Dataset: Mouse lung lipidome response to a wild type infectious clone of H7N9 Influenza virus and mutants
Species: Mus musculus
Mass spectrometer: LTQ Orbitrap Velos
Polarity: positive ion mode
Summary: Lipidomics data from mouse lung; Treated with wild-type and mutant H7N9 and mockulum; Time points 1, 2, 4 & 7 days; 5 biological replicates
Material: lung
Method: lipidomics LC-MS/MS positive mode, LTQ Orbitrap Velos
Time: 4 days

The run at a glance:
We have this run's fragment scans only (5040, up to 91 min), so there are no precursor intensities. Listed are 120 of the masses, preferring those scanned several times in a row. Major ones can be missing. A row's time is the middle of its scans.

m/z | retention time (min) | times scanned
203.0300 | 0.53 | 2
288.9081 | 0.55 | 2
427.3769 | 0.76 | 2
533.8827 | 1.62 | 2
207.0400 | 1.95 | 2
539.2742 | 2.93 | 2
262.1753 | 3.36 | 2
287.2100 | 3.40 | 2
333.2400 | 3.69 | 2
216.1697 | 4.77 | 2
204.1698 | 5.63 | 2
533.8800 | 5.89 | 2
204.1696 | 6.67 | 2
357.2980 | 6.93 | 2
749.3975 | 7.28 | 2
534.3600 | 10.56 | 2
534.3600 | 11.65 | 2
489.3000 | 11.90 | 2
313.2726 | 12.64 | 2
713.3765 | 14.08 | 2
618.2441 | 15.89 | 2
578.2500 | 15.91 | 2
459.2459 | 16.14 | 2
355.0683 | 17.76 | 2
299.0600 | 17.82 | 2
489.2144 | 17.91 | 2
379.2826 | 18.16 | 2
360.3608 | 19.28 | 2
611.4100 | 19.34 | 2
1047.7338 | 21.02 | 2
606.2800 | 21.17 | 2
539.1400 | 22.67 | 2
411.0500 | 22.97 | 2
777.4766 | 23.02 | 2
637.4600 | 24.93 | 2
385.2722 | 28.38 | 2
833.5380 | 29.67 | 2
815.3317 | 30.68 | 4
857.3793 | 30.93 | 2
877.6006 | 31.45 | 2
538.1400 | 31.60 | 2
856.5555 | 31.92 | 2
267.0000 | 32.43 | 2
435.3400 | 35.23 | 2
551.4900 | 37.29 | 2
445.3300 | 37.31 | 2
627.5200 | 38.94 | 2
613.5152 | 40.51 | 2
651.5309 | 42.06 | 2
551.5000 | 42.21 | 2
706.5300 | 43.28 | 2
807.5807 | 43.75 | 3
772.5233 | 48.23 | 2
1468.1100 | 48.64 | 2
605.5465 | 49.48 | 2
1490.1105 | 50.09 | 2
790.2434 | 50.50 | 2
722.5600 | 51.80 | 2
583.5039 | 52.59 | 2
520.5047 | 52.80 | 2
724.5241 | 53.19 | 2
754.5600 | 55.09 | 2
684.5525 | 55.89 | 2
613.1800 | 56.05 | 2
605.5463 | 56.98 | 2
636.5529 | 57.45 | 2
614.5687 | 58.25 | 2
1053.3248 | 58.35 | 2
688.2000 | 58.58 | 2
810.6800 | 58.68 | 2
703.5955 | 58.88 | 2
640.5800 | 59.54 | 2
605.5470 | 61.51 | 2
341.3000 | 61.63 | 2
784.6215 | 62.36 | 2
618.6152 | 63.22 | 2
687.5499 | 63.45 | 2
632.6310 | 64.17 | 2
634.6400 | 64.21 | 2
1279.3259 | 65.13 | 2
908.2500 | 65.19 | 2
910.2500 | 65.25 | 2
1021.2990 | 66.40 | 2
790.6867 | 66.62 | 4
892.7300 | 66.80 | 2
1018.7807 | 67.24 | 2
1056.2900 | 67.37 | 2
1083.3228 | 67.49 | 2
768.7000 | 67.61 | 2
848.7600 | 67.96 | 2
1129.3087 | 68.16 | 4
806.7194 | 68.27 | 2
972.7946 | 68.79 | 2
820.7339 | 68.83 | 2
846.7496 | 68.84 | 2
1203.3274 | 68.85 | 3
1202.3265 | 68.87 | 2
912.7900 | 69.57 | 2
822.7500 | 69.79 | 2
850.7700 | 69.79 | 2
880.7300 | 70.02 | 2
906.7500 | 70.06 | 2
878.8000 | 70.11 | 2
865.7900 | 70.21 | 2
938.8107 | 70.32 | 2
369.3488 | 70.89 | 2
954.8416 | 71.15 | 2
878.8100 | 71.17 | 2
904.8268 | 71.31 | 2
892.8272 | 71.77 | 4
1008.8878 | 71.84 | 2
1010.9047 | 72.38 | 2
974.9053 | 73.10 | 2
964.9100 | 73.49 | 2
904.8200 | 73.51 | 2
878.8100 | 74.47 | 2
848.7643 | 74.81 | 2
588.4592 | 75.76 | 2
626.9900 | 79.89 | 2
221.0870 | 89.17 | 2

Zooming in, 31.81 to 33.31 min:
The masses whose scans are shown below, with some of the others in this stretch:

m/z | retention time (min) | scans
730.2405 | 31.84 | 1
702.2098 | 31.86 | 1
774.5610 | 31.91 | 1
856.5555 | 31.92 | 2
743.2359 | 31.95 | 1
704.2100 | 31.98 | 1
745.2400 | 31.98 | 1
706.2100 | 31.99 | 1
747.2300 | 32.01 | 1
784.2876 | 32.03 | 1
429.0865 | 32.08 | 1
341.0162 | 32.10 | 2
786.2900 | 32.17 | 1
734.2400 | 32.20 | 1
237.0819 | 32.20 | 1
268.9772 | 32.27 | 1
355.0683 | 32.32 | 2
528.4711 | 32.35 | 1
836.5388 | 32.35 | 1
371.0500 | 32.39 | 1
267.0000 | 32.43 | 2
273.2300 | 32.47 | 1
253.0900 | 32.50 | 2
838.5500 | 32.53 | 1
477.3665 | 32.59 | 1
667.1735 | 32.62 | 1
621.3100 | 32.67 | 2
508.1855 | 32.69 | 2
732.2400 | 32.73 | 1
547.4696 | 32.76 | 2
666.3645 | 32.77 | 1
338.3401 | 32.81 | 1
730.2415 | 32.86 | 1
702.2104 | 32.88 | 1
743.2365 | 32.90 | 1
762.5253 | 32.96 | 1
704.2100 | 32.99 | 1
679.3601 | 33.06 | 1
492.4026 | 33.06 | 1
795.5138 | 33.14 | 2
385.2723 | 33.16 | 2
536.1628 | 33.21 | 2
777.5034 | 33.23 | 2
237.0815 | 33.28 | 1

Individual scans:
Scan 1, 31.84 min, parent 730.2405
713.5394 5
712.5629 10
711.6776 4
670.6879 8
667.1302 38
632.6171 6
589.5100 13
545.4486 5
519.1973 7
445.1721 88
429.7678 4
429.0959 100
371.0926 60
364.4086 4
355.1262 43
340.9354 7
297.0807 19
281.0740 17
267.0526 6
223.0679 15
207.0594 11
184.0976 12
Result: Tentative formulas, best first: C34H40N3O15+ 0.08. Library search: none.

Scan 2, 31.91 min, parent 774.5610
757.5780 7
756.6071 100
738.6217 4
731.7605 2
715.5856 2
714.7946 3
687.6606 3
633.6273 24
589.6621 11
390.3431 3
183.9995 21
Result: Ion formula probably C42H81NO9P+. Much of the strong signal is not assigned to this ion.

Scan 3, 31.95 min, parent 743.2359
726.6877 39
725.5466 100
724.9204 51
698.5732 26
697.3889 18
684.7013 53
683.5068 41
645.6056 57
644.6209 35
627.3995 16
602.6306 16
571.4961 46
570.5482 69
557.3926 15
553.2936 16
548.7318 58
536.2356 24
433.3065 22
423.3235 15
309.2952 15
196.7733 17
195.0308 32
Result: Ion formula probably C33H43O19+. Much of the strong signal is not assigned to this ion.

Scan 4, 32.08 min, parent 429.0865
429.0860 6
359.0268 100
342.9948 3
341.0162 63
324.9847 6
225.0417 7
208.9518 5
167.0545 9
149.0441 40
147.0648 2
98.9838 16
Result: Likely siloxane background ion.

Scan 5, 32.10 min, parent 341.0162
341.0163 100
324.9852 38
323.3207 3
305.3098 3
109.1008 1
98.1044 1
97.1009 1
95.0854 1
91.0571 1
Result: Tentative formulas, best first: C10H15O9P2+ 0.26. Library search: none.

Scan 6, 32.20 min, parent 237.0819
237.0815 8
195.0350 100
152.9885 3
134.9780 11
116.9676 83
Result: Likely inorganic or metal-containing ion.

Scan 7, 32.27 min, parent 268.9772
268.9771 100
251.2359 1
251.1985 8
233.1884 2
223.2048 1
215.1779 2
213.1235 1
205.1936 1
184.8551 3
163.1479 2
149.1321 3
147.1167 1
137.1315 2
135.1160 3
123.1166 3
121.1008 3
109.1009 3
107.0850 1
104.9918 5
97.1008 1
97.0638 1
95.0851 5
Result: No confident formula. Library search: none.

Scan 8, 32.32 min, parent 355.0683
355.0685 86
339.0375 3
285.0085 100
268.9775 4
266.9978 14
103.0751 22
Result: Likely siloxane background ion.

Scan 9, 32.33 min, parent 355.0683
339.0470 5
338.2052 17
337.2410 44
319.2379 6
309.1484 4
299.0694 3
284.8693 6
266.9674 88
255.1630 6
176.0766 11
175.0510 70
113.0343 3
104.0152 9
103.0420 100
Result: Likely siloxane background ion. A better scan would help confirm this.

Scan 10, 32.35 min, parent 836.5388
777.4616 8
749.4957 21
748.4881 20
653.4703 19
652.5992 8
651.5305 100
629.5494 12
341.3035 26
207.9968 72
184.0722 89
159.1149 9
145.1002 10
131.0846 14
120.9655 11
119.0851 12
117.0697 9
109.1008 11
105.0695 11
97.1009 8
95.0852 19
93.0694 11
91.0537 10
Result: Tentatively the lipid PS 40:6 (C46H78NO10P, [M+H]+).
Peaks:
91.0537 C7H7+
93.0694 C7H9+
95.0852 C7H11+
97.1009 C7H13+
105.0695 C8H9+
109.1008 C8H13+
117.0697 C9H9+
119.0851 C9H11+
131.0846 C10H11+
145.1002 C11H13+
184.0722 C5H15NO4P+
341.3035 C21H41O3+
629.5494 C41H73O4+
652.5992 C44H78NO2+ (loss of C2HO8P)
748.4881 C42H71NO8P+ (loss of C4H8O2)

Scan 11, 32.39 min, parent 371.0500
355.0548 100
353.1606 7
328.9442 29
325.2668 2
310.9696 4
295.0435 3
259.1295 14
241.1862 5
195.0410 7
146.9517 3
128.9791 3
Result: Tentative formulas, best first: C12H16N2NaO8S+ 0.15. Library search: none.

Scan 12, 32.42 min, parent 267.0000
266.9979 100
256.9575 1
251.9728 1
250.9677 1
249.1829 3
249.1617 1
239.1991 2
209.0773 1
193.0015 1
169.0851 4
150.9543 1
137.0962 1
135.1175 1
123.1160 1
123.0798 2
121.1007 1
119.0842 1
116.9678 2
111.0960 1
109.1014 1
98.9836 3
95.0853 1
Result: Losses from the precursor: C2H2O3 to 193.0015. No confident formula. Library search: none.

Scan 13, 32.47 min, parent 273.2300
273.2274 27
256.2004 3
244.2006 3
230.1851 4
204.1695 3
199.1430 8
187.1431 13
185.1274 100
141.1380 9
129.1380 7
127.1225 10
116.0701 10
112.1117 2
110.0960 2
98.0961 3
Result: Ion C13H29N4O2+, likely [M+H]+ of C13H28N4O2; structure open.
Peaks:
116.0701 C5H10NO2+ (loss of C8H19N3)
127.1225 C7H15N2+ (loss of C6H14N2O2)
129.1380 C7H17N2+ (loss of C6H12N2O2)
141.1380 C8H17N2+ (loss of C5H12N2O2)
185.1274 C9H17N2O2+ (loss of C4H12N2)
187.1431 C9H19N2O2+ (loss of C4H10N2)
199.1430 C10H19N2O2+ (loss of C3H10N2)
230.1851 C11H24N3O2+ (loss of C2H5N)
273.2274 precursor

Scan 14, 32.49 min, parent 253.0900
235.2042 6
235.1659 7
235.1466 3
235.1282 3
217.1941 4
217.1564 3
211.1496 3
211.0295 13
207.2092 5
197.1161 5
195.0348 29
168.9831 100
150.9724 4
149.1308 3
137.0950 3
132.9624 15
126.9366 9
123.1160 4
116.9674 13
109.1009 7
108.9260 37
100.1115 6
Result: Low-mass fragments fit 109.1009 C8H13+. No confident formula. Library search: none.

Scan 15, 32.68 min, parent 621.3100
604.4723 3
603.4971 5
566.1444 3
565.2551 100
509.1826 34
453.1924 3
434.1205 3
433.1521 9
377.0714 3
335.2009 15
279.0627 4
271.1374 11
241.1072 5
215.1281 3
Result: Composition C33H51O7P2+; not identified further. A better scan would help confirm this. Much of the strong signal is not assigned to this ion.

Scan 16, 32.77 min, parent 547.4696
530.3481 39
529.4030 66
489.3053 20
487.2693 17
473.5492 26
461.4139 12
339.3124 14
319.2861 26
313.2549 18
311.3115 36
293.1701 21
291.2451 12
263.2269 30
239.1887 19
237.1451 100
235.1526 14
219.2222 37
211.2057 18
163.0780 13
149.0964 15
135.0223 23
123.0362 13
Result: Composition C35H63O4+; not identified further. A better scan would help confirm this. Much of the strong signal is not assigned to this ion.

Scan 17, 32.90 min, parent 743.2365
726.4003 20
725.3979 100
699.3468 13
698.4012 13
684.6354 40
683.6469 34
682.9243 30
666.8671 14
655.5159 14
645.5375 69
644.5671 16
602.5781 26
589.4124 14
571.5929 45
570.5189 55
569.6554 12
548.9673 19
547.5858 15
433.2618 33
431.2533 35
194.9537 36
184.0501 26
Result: Ion formula probably C33H43O19+. A better scan would help confirm this. Much of the strong signal is not assigned to this ion.

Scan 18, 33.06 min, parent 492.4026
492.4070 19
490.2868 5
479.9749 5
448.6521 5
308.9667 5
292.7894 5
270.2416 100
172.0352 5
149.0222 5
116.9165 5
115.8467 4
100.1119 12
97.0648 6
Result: Tentative formulas, best first: C30H54NO4+ 0.82. Top candidate: [M+H]+ of C30H53NO4. If C30H54NO4+: peaks explained: 270.2416 C16H32NO2+, 149.0222 C8H5O3+, 100.1119 C6H14N+, 97.0648 C6H9O+. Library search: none.

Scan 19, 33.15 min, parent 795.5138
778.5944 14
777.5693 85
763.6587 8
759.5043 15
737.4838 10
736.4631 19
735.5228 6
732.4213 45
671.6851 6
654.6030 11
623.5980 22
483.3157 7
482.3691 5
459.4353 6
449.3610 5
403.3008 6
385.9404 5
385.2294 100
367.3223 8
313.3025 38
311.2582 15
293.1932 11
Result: Composition C44H76O10P+; not identified further. A better scan would help confirm this.

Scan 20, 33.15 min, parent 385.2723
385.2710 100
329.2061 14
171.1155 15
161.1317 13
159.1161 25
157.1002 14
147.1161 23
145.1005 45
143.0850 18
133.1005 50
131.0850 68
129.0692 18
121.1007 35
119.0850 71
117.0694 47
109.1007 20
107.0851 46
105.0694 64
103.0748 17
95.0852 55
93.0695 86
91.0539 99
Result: Composition C25H37O3+; not identified further.
Peaks:
91.0539 C7H7+
93.0695 C7H9+
95.0852 C7H11+
103.0748 C5H11O2+
105.0694 C8H9+
107.0851 C8H11+
109.1007 C8H13+
117.0694 C9H9+
119.0850 C9H11+
121.1007 C9H13+
129.0692 C10H9+
131.0850 C10H11+
133.1005 C10H13+
143.0850 C11H11+
145.1005 C11H13+
147.1161 C11H15+
157.1002 C12H13+
159.1161 C12H15+
161.1317 C12H17+
171.1155 C13H15+
385.2710 precursor

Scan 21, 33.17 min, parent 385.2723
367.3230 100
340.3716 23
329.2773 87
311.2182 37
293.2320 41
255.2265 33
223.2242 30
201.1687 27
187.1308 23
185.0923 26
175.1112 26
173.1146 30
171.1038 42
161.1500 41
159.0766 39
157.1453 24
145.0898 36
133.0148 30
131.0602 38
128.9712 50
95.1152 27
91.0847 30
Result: Composition C25H37O3+; not identified further. A better scan would help confirm this. Much of the strong signal is not assigned to this ion.

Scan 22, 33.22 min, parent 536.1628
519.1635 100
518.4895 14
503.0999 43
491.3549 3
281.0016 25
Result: Likely siloxane background ion. A better scan would help confirm this.

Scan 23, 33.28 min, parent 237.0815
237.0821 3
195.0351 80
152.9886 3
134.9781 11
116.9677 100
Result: Likely inorganic or metal-containing ion.

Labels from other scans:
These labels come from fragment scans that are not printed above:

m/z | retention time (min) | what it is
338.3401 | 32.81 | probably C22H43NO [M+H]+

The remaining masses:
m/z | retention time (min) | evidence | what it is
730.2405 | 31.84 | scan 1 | unassigned
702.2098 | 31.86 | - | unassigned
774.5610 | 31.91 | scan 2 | tentatively C42H81NO9P+ (the spectrum may be mixed)
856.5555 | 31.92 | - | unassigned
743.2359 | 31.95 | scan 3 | tentatively C33H43O19+ (the spectrum may be mixed)
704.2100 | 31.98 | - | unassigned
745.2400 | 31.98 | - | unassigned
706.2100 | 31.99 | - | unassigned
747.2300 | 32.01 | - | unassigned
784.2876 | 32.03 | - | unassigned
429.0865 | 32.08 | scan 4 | probably a siloxane background ion
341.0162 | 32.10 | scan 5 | unassigned
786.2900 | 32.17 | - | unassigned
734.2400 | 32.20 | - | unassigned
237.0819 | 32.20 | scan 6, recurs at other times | probably an inorganic or metal-containing ion (perhaps background, or a peak's tail)
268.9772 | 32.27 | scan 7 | unassigned
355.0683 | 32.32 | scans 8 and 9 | probably a siloxane background ion
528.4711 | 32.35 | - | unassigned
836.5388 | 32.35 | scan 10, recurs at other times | tentatively PS 40:6, C46H78NO10P [M+H]+ (perhaps background, or a peak's tail)
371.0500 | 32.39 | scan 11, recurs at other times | unassigned (perhaps background, or a peak's tail)
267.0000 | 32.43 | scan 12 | unassigned
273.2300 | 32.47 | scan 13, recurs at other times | probably C13H28N4O2 [M+H]+ (perhaps background, or a peak's tail)
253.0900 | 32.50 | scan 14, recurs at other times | unassigned (perhaps background, or a peak's tail)
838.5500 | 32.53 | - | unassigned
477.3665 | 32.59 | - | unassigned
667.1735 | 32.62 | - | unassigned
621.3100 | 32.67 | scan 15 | probably C33H51O7P2+ (the spectrum may be mixed)
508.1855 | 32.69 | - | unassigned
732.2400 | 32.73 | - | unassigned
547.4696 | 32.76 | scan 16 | probably C35H63O4+ (the spectrum may be mixed)
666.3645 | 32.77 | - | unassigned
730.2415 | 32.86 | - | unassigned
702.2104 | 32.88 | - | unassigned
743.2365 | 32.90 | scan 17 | tentatively C33H43O19+ (the spectrum may be mixed)
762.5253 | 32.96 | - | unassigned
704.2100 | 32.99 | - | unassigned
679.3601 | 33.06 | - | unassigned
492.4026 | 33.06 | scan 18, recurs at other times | unassigned (perhaps background, or a peak's tail)
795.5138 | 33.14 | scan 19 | probably C44H76O10P+
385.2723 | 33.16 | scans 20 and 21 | C25H37O3+
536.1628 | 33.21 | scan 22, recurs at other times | probably a siloxane background ion (perhaps background, or a peak's tail)
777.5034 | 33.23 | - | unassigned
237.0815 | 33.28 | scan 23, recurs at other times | probably an inorganic or metal-containing ion (perhaps background, or a peak's tail)